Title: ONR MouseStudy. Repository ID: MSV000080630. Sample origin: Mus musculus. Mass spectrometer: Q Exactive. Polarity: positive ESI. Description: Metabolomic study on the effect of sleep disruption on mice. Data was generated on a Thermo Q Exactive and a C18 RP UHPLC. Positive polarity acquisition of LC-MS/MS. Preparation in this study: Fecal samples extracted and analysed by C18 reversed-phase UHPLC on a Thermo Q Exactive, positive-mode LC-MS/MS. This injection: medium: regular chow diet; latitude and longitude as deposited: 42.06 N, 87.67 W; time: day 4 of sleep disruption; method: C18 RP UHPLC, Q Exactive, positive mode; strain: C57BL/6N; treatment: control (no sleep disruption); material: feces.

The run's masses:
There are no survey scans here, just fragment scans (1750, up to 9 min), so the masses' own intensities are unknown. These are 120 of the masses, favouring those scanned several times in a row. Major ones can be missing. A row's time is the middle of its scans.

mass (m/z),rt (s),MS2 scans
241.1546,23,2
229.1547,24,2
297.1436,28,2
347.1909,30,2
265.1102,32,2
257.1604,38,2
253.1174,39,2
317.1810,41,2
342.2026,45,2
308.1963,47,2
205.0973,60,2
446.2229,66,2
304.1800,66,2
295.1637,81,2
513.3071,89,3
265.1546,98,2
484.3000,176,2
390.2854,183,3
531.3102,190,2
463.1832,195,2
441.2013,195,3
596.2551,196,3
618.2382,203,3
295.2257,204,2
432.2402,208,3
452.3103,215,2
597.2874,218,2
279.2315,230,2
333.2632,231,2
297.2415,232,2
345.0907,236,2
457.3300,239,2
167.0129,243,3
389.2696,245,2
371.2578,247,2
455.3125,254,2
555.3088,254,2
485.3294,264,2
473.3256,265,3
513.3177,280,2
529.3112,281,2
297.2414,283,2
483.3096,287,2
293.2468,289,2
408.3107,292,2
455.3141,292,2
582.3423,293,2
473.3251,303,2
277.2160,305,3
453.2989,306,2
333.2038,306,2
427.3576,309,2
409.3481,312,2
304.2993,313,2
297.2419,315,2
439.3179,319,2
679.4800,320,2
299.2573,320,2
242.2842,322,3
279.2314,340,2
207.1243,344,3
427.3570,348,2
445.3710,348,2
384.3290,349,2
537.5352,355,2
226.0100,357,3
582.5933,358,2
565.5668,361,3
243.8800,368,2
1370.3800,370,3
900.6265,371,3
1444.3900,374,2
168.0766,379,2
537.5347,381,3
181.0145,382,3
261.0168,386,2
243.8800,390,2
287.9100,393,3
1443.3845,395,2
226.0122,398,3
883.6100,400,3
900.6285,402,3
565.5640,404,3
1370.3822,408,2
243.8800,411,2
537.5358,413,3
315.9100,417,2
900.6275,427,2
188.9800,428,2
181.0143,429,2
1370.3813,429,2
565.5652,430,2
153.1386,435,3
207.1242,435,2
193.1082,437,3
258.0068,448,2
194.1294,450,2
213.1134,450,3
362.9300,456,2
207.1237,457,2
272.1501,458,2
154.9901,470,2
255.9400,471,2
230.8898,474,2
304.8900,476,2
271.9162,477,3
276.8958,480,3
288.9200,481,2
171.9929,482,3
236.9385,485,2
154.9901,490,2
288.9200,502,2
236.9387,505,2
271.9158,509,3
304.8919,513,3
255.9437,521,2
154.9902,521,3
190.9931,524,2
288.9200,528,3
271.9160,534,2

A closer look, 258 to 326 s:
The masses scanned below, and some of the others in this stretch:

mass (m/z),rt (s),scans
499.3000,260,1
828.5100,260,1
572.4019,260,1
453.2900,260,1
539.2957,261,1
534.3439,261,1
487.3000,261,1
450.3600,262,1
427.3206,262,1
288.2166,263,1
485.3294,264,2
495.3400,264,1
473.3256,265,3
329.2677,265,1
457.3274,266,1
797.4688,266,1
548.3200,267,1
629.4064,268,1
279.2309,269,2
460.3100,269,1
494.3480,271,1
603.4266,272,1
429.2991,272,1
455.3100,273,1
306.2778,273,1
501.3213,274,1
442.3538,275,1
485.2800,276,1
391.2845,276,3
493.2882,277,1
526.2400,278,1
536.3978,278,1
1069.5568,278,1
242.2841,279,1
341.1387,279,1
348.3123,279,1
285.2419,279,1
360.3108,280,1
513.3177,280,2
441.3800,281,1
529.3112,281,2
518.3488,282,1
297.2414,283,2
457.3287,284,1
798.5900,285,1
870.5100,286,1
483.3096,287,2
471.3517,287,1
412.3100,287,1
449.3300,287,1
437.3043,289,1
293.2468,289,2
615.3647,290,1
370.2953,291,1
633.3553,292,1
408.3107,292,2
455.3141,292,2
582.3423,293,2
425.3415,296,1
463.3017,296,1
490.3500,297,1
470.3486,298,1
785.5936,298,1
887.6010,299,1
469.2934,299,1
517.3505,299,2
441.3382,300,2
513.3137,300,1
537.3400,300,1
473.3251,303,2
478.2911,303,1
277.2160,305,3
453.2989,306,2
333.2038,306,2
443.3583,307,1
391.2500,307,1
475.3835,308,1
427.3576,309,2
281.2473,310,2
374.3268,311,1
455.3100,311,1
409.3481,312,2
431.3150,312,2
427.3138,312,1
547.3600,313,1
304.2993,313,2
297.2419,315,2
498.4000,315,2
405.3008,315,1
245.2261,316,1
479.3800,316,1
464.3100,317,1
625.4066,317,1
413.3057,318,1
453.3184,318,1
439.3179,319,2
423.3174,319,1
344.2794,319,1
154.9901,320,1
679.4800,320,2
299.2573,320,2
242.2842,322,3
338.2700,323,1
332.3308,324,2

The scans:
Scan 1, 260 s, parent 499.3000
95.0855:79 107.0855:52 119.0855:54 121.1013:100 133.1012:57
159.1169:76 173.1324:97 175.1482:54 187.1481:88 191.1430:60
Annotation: Tentative composition C28H44NaO6+. This ion alone may not settle the call. (p = 0.59).
Annotated peaks:
- 95.0855 C7H11+
- 107.0855 C8H11+
- 119.0855 C9H11+
- 121.1013 C9H13+
- 133.1012 C10H13+
- 159.1169 C12H15+
- 173.1324 C13H17+
- 175.1482 C13H19+
- 187.1481 C14H19+
- 191.1430 C13H19O+

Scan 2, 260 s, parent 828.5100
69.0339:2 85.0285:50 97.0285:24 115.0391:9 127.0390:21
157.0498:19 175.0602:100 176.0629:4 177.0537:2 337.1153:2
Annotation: Likely formula C43H70O14 ([M+NH4]+, ion C43H74NO14+). (p = 0.88).
Annotated peaks:
- 85.0285 C4H5O2+
- 97.0285 C5H5O2+
- 115.0391 C5H7O3+
- 127.0390 C6H7O3+
- 157.0498 C7H9O4+
- 175.0602 C7H11O5+

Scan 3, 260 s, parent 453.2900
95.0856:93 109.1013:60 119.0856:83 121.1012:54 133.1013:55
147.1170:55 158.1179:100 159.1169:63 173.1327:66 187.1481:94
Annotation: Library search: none. Formula: undetermined. Small ions: 173.1327 C13H17+, 159.1169 C12H15+, 158.1179 C8H16NO2+, 147.1170 C11H15+, 133.1013 C10H13+, 121.1012 C9H13+, 119.0856 C9H11+, 109.1013 C8H13+, 95.0856 C7H11+.

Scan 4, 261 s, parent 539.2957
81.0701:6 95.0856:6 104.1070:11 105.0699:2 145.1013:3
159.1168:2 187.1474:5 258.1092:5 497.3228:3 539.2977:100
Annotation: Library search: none. Tentative formulas, best first: C27H43N2O9+ 0.09. Small ions: 159.1168 C12H15+, 145.1013 C11H13+, 105.0699 C8H9+, 104.1070 C5H14NO+, 95.0856 C7H11+, 81.0701 C6H9+.

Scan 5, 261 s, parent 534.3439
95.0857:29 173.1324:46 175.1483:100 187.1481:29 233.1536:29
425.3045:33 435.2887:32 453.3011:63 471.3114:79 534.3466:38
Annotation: Likely formula C30H44O7 ([M+NH4]+, ion C30H48NO7+). (p = 0.73).
Annotated peaks:
- 95.0857 C7H11+
- 173.1324 C13H17+
- 175.1483 C13H19+
- 187.1481 C14H19+
- 233.1536 C15H21O2+
- 425.3045 C28H41O3+ loss of C2H7NO4
- 435.2887 C29H39O3+
- 453.3011 C29H41O4+
- 471.3114 C29H43O5+ loss of CH5NO2
- 534.3466 C30H48NO7+ (precursor)

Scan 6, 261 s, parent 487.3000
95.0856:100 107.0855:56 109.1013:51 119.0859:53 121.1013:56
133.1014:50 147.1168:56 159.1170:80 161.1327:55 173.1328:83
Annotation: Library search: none. Tentative formulas, best first: C36H39O+ 0.18; C24H43N2O8+ 0.11. Small ions: 173.1328 C13H17+, 161.1327 C12H17+, 159.1170 C12H15+, 147.1168 C11H15+, 133.1014 C10H13+, 121.1013 C9H13+, 119.0859 C9H11+, 109.1013 C8H13+, 107.0855 C8H11+, 95.0856 C7H11+.

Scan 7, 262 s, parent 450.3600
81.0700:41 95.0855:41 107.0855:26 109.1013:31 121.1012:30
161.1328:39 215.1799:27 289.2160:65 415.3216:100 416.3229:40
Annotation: Likely formula C27H44O4 ([M+NH4]+, ion C27H48NO4+). (p = 0.77). Likely class: Steroids and steroid derivatives.
Annotated peaks:
- 81.0700 C6H9+
- 95.0855 C7H11+
- 107.0855 C8H11+
- 109.1013 C8H13+
- 121.1012 C9H13+
- 161.1328 C12H17+
- 215.1799 C16H23+
- 289.2160 C19H29O2+ loss of C8H19NO2
- 415.3216 C27H43O3+ loss of H2O + NH3

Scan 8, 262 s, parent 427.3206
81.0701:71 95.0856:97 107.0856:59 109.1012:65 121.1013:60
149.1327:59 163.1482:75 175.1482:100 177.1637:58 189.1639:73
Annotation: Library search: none. Formula: undetermined. Small ions: 163.1482 C12H19+, 149.1327 C11H17+, 121.1013 C9H13+, 109.1012 C8H13+, 107.0856 C8H11+, 95.0856 C7H11+, 81.0701 C6H9+.

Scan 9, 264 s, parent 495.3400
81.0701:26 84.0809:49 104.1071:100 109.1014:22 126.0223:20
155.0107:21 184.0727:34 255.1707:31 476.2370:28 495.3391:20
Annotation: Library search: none. Formula: undetermined. Small ions: 109.1014 C8H13+, 104.1071 C5H14NO+, 84.0809 C5H10N+, 81.0701 C6H9+.

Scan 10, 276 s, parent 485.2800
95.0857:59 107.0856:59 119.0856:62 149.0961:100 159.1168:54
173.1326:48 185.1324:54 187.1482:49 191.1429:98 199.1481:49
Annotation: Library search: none. Tentative formulas, best first: C31H37N2O3+ 0.14. Small ions: 173.1326 C13H17+, 159.1168 C12H15+, 119.0856 C9H11+, 107.0856 C8H11+, 95.0857 C7H11+.

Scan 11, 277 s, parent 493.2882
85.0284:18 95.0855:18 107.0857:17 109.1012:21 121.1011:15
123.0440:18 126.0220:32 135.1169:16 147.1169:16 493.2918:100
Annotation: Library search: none. Formula: undetermined. Small ions: 147.1169 C11H15+, 135.1169 C10H15+, 121.1011 C9H13+, 109.1012 C8H13+, 107.0857 C8H11+, 95.0855 C7H11+, 85.0284 C4H5O2+.

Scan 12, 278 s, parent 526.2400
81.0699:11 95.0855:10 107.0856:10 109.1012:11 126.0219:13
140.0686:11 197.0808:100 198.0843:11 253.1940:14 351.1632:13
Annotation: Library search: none. Formula: undetermined. Small ions: 109.1012 C8H13+, 107.0856 C8H11+, 95.0855 C7H11+, 81.0699 C6H9+.

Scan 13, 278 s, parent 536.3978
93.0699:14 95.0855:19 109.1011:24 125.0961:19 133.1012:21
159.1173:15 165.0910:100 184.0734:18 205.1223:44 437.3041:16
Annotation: Tentative composition C31H54NO6+. A better scan would help confirm this. (p = 0.72).
Annotated peaks:
- 93.0699 C7H9+
- 95.0855 C7H11+
- 109.1011 C8H13+
- 125.0961 C8H13O+
- 133.1012 C10H13+
- 159.1173 C12H15+
- 165.0910 C10H13O2+
- 205.1223 C13H17O2+
- 437.3041 C29H41O3+

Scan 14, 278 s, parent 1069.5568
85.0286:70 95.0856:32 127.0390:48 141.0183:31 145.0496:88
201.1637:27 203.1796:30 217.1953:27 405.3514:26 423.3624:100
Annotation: [M+H]+ of C54H84O21; probably Soyasaponin bg, CC1=C(O)C(=O)CC(OC2CC(C)(C)CC3C4=CCC5C6(C)CCC(OC7OC(C(=O)O)C(O)C(O)C7OC7OC(CO)C(O)C(O)C7OC7OC(C)C(O)C(O)C7O)C(C)(CO)C6CCC5(C)C4(C)CCC23C)O1 or a near isomer. (p = 0.89).
Annotated peaks:
- 85.0286 C4H5O2+
- 95.0856 C7H11+
- 127.0390 C6H7O3+
- 141.0183 C6H5O4+
- 145.0496 C6H9O4+
- 201.1637 C15H21+
- 203.1796 C15H23+
- 217.1953 C16H25+
- 405.3514 C30H45+
- 423.3624 C30H47O+
Possible structures (probability):
- Soyasaponin bg, CC1=C(O)C(=O)CC(OC2CC(C)(C)CC3C4=CCC5C6(C)CCC(OC7OC(C(=O)O)C(O)C(O)C7OC7OC(CO)C(O)C(O)C7OC7OC(C)C(O)C(O)C7O)C(C)(CO)C6CCC5(C)C4(C)CCC23C)O1 as [M+H]+ (0.21)
- Primulic acid, CC1OC(OC2C(OC3CCC4(C)C(CCC5(C)C4CC=C4C6CC(C)(C)CCC6(CO)C(O)CC45C)C3(C)C)OC(C(=O)O)C(OC3OC(COC4OC(CO)C(O)C(O)C4O)C(O)C(O)C3O)C2O)C(O)C(O)C1O as [M+H-2H2O]+ (0.03)
- not listed (0.76)

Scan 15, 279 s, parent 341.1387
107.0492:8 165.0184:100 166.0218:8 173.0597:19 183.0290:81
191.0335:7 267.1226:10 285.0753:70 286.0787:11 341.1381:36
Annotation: [M+H]+ of C20H20O5; probably 6-Prenylnaringenin, CC(C)=CCc1c(O)cc2c(c1O)C(=O)CC(c1ccc(O)cc1)O2 or a near isomer. (p = 0.88). Likely class: Flavonoids.
Annotated peaks:
- 107.0492 C7H7O+
- 165.0184 C8H5O4+ loss of C12H16O
- 173.0597 C11H9O2+ loss of C9H12O3
- 183.0290 C8H7O5+ loss of C12H14
- 191.0335 C10H7O4+ loss of C10H14O
- 285.0753 C16H13O5+ loss of C4H8
- 341.1381 C20H21O5+ (precursor)

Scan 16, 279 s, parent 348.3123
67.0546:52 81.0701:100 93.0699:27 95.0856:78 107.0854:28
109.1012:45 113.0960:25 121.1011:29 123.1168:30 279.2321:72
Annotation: Tentative composition C19H42NO4+. (p = 0.59).
Annotated peaks:
- 67.0546 C5H7+
- 81.0701 C6H9+
- 93.0699 C7H9+
- 95.0856 C7H11+
- 107.0854 C8H11+
- 109.1012 C8H13+
- 113.0960 C7H13O+
- 121.1011 C9H13+
- 123.1168 C9H15+

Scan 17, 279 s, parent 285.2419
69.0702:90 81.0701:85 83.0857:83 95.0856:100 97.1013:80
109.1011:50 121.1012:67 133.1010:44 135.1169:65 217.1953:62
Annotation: Ion formula C17H33O3+; adduct and structure open. (p = 1.00). Likely class: Fatty Acyls.
Annotated peaks:
- 69.0702 C5H9+
- 81.0701 C6H9+
- 83.0857 C6H11+
- 95.0856 C7H11+ loss of C10H22O3
- 97.1013 C7H13+ loss of C10H20O3
- 109.1011 C8H13+ loss of C9H20O3
- 121.1012 C9H13+
- 133.1010 C10H13+
- 135.1169 C10H15+
- 217.1953 C16H25+

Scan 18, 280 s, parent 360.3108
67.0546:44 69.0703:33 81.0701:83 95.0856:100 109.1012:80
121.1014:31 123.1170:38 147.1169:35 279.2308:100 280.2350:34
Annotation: Likely formula C20H38O4 ([M+NH4]+, ion C20H42NO4+). (p = 0.88).
Annotated peaks:
- 67.0546 C5H7+
- 69.0703 C5H9+
- 81.0701 C6H9+
- 95.0856 C7H11+
- 109.1012 C8H13+
- 121.1014 C9H13+
- 123.1170 C9H15+
- 147.1169 C11H15+
- 279.2308 C18H31O2+

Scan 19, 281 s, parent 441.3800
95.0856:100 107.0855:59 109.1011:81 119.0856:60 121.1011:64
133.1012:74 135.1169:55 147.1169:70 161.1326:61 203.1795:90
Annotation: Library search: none. Tentative formulas, best first: C24H49N4O3+ 0.82. If right, neutral C24H48N4O3, [M+H]+. Assuming C24H49N4O3+: fragment formulas: 203.1795 C15H23+, 161.1326 C12H17+, 147.1169 C11H15+, 135.1169 C10H15+, 133.1012 C10H13+, 121.1011 C9H13+, 119.0856 C9H11+, 109.1011 C8H13+, 107.0855 C8H11+, 95.0856 C7H11+.

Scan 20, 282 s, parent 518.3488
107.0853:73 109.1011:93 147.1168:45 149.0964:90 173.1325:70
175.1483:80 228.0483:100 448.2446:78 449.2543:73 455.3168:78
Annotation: Ion formula C30H48NO6+; adduct and structure open. A better scan would help confirm this. (p = 0.92).
Annotated peaks:
- 107.0853 C8H11+
- 109.1011 C8H13+
- 147.1168 C11H15+
- 149.0964 C10H13O+
- 173.1325 C13H17+
- 175.1483 C13H19+
- 455.3168 C29H43O4+ loss of CH5NO2

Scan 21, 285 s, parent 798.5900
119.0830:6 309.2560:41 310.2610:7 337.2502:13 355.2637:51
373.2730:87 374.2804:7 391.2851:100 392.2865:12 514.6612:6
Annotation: [2M+NH4]+ of C24H38O4; probably 12-Ketolithocholic acid, CC(CCC(=O)O)C1CCC2C3CCC4CC(O)CCC4(C)C3CC(=O)C12C or a near isomer. (p = 0.72). Likely class: Steroids and steroid derivatives. This ion alone may not settle the call.
Annotated peaks:
- 309.2560 C23H33+
- 355.2637 C24H35O2+
- 373.2730 C24H37O3+
- 391.2851 C24H39O4+

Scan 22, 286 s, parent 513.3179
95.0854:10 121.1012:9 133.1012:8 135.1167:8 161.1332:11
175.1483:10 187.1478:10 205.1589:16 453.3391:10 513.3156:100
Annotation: Likely formula C29H46O6 ([M+Na]+, ion C29H46NaO6+). A better scan would help confirm this. (p = 0.80).
Annotated peaks:
- 95.0854 C7H11+
- 121.1012 C9H13+
- 133.1012 C10H13+
- 135.1167 C10H15+
- 161.1332 C12H17+
- 175.1483 C13H19+
- 187.1478 C14H19+
- 205.1589 C14H21O+
- 513.3156 C29H46NaO6+ (precursor)

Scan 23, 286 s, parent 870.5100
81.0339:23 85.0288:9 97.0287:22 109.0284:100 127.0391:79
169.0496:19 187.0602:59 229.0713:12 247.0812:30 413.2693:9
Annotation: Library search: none. Formula: undetermined. Small ions: 97.0287 C5H5O2+, 85.0288 C4H5O2+, 81.0339 C5H5O+.

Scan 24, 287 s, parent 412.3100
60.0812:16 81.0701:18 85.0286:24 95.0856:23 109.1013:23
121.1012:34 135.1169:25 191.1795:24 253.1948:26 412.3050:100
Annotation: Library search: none. Formula: undetermined. Small ions: 135.1169 C10H15+, 121.1012 C9H13+, 109.1013 C8H13+, 95.0856 C7H11+, 85.0286 C4H5O2+, 81.0701 C6H9+, 60.0812 C3H10N+.

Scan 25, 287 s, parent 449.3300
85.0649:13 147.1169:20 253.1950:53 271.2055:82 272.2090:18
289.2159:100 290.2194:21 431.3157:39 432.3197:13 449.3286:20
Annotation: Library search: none. Formula: undetermined. Small ions: 147.1169 C11H15+.

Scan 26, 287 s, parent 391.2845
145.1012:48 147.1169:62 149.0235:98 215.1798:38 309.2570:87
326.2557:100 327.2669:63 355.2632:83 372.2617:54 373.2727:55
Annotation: Ion formula C24H39O4+; adduct and structure open. (p = 1.00). Likely class: Steroids and steroid derivatives.
Annotated peaks:
- 145.1012 C11H13+
- 147.1169 C11H15+
- 149.0235 C8H5O3+
- 215.1798 C16H23+ loss of C8H16O4
- 309.2570 C23H33+
- 327.2669 C23H35O+ loss of CH2O2 + H2O
- 355.2632 C24H35O2+ loss of 2 H2O
- 373.2727 C24H37O3+ loss of H2O

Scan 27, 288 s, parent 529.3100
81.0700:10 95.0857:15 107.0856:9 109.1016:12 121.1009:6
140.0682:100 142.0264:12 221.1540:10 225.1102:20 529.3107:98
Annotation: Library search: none. Formula: undetermined. Small ions: 121.1009 C9H13+, 109.1016 C8H13+, 107.0856 C8H11+, 95.0857 C7H11+, 81.0700 C6H9+.

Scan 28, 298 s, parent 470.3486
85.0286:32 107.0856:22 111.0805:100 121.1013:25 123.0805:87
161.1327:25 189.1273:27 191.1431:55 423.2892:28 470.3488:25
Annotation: Tentative composition C26H48NO6+. (p = 0.88). Likely class: Fatty Acyls. A better scan would help confirm this.
Annotated peaks:
- 85.0286 C4H5O2+
- 107.0856 C8H11+
- 111.0805 C7H11O+
- 121.1013 C9H13+
- 123.0805 C8H11O+
- 161.1327 C12H17+
- 189.1273 C13H17O+
- 191.1431 C13H19O+
- 470.3488 C26H48NO6+ (precursor)

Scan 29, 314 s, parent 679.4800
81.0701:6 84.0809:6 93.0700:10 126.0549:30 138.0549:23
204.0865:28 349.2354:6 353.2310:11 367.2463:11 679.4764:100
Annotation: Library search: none. Formula: undetermined. Small ions: 93.0700 C7H9+, 84.0809 C5H10N+, 81.0701 C6H9+.

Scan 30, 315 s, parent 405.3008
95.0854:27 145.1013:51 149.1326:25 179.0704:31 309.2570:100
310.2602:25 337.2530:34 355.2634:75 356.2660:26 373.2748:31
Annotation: Level 3: C25H40O4 | [M+H]+ | methyl (3alpha)-3-hydroxy-12-oxocholan-24-oate or isomer | COC(=O)CCC(C)C1CCC2C3CCC4CC(O)CCC4(C)C3CC(=O)C12C. Belongs to Steroids and steroid derivatives.
Annotated peaks:
- 95.0854 C7H11+
- 145.1013 C11H13+
- 149.1326 C11H17+
- 309.2570 C23H33+
- 337.2530 C24H33O+
- 355.2634 C24H35O2+
- 373.2748 C24H37O3+ loss of CH4O

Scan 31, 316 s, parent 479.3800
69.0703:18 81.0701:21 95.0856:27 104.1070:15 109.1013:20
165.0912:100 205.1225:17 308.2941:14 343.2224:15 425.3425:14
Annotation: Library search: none. Formula: undetermined. Small ions: 109.1013 C8H13+, 104.1070 C5H14NO+, 95.0856 C7H11+, 81.0701 C6H9+, 69.0703 C5H9+.

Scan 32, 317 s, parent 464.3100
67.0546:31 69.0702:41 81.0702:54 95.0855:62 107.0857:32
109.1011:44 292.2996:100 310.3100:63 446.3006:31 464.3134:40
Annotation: A weak lead: LPE O-18:2, C23H46NO6P, [M+H]+. A better scan would help confirm this. (p = 0.65).
Annotated peaks:
- 67.0546 C5H7+
- 69.0702 C5H9+
- 81.0702 C6H9+
- 95.0855 C7H11+
- 107.0857 C8H11+
- 109.1011 C8H13+
- 292.2996 C20H38N+ loss of C3H9O6P
- 310.3100 C20H40NO+ loss of C3H7O5P
- 446.3006 C23H45NO5P+ loss of H2O
- 464.3134 C23H47NO6P+ (precursor)

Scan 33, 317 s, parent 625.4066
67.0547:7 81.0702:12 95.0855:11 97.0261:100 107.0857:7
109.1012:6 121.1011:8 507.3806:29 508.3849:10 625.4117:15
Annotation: Likely formula C36H58O7 ([M+Na]+, ion C36H58NaO7+). (p = 0.77).
Annotated peaks:
- 67.0547 C5H7+
- 81.0702 C6H9+
- 95.0855 C7H11+
- 97.0261 C3H6NaO2+
- 107.0857 C8H11+
- 109.1012 C8H13+
- 121.1011 C9H13+
- 625.4117 C36H58NaO7+ (precursor)

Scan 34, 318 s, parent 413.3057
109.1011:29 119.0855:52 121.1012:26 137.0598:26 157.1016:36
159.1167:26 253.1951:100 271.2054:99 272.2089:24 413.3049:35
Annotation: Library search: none. Formula: undetermined. Small ions: 159.1167 C12H15+, 157.1016 C12H13+, 121.1012 C9H13+, 119.0855 C9H11+, 109.1011 C8H13+.

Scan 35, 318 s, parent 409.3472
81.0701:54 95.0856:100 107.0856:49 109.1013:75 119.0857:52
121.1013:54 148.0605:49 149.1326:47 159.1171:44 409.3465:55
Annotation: Ion formula C29H45O+; adduct and structure open. A better scan would help confirm this. (p = 0.97).
Annotated peaks:
- 81.0701 C6H9+
- 95.0856 C7H11+
- 107.0856 C8H11+
- 109.1013 C8H13+
- 119.0857 C9H11+
- 121.1013 C9H13+
- 149.1326 C11H17+
- 159.1171 C12H15+
- 409.3465 C29H45O+ (precursor)

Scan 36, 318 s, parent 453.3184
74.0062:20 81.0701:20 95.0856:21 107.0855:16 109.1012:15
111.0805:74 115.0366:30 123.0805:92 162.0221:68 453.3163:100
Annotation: Tentative composition C24H46NaO6+. A better scan would help confirm this. (p = 0.76).
Annotated peaks:
- 81.0701 C6H9+
- 95.0856 C7H11+
- 107.0855 C8H11+
- 109.1012 C8H13+
- 111.0805 C7H11O+
- 115.0366 C3H8NaO3+
- 123.0805 C8H11O+
- 453.3163 C24H46NaO6+ (precursor)

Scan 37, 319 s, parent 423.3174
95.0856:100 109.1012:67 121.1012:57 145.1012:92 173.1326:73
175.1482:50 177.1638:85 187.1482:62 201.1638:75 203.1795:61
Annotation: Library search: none. Formula: undetermined. Small ions: 173.1326 C13H17+, 145.1012 C11H13+, 121.1012 C9H13+, 109.1012 C8H13+, 95.0856 C7H11+.

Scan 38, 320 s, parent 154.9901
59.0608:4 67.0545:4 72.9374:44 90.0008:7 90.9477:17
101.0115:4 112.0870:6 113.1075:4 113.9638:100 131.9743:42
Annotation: Likely inorganic or metal-containing ion. (p = 0.80)

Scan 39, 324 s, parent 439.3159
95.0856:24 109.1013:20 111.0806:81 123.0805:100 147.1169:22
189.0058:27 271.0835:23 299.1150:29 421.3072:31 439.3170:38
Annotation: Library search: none. Tentative formulas, best first: C24H43N2O5+ 0.83. If right, neutral C24H42N2O5, [M+H]+. Assuming C24H43N2O5+: fragment formulas: 421.3072 C24H41N2O4+, 147.1169 C11H15+, 123.0805 C8H11O+, 111.0806 C7H11O+, 109.1013 C8H13+, 95.0856 C7H11+. Precursor loses H2O to 421.3072.

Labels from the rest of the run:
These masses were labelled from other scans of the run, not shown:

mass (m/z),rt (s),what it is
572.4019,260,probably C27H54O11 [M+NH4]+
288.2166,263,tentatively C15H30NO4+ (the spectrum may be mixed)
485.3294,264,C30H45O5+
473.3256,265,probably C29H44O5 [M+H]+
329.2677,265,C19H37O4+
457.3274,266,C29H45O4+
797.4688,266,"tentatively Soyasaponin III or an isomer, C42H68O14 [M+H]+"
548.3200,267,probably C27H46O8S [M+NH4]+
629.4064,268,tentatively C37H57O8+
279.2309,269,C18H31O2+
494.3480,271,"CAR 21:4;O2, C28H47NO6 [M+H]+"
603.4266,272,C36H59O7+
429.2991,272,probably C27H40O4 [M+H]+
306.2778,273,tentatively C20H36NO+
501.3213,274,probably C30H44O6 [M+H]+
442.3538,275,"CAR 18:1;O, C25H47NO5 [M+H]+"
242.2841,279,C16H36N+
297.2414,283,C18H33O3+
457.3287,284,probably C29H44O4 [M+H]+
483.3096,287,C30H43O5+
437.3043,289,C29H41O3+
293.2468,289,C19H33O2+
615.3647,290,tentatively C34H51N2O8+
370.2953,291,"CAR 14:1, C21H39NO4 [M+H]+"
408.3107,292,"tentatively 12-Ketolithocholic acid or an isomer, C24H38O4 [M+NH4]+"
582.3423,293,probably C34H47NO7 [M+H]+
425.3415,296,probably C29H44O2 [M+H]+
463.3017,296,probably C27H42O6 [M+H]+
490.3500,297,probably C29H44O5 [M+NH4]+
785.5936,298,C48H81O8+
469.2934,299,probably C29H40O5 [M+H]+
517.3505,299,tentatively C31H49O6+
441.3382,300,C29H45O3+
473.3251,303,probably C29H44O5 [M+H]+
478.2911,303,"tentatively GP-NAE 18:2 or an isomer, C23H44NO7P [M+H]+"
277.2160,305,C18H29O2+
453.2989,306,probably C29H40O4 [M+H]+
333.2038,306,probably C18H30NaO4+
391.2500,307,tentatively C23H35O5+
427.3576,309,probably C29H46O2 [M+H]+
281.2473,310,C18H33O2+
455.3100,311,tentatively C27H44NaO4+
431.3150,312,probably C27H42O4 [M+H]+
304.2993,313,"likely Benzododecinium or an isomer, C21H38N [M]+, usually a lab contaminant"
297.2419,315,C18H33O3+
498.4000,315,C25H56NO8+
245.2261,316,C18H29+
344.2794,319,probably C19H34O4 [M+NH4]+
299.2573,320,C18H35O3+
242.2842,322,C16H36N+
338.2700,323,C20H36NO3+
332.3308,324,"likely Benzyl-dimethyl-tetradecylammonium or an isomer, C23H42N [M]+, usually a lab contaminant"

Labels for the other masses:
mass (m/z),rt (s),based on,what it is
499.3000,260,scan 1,tentatively C28H44NaO6+
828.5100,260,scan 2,probably C43H70O14 [M+NH4]+
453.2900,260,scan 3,unlabelled
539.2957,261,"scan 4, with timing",probably [M+Na]+ of the molecule that gives 534.3439 (C30H44O7)
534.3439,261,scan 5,probably C30H44O7 [M+NH4]+
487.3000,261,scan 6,unlabelled
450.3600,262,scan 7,probably C27H44O4 [M+NH4]+
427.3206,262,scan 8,unlabelled
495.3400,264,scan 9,unlabelled
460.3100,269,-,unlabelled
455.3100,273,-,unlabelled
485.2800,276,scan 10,unlabelled
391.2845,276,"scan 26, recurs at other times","C24H39O4+ (perhaps background, or a peak's tail)"
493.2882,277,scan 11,unlabelled
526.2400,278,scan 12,unlabelled
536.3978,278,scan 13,tentatively C31H54NO6+
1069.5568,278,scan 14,"likely Soyasaponin bg or an isomer, C54H84O21 [M+H]+"
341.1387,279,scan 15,"likely 6-Prenylnaringenin or an isomer, C20H20O5 [M+H]+"
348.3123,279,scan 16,tentatively C19H42NO4+
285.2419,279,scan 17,C17H33O3+
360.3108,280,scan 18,probably C20H38O4 [M+NH4]+
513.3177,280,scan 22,probably C29H46O6 [M+Na]+
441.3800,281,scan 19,unlabelled
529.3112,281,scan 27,unlabelled
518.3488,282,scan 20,probably C30H48NO6+
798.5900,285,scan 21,"likely 12-Ketolithocholic acid or an isomer, C24H38O4 [2M+NH4]+"
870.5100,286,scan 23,unlabelled
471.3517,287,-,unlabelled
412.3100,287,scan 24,unlabelled
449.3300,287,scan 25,unlabelled
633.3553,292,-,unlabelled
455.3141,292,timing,probably [M+H-H2O]+ of the molecule that gives 490.3500 (C29H44O5)
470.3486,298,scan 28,tentatively C26H48NO6+
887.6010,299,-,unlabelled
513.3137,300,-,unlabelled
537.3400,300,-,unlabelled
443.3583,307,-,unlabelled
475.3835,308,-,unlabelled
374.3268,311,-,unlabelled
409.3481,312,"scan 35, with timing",probably [M+H-H2O]+ of the molecule that gives 427.3576 (C29H46O2)
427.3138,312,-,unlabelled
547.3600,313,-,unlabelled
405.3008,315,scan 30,"tentatively methyl (3alpha)-3-hydroxy-12-oxocholan-24-oate or an isomer, C25H40O4 [M+H]+"
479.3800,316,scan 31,unlabelled
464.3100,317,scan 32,"tentatively LPE O-18:2, C23H46NO6P [M+H]+"
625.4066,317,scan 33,probably C36H58O7 [M+Na]+
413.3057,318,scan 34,unlabelled
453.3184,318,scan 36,tentatively C24H46NaO6+
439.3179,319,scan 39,unlabelled
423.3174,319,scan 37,unlabelled
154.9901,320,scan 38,probably an inorganic or metal-containing ion
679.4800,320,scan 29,unlabelled

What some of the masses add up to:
- At 261 s, 2 masses probably come from one molecule, C30H44O7: 534.3439 [M+NH4]+ and 539.2957 [M+Na]+.
- At 297 s, 2 masses probably come from one molecule, C29H44O5: 490.3500 [M+NH4]+ and 455.3141 [M+H-H2O]+.
- At 309 s, 2 masses probably come from one molecule, C29H46O2: 427.3576 [M+H]+ and 409.3481 [M+H-H2O]+.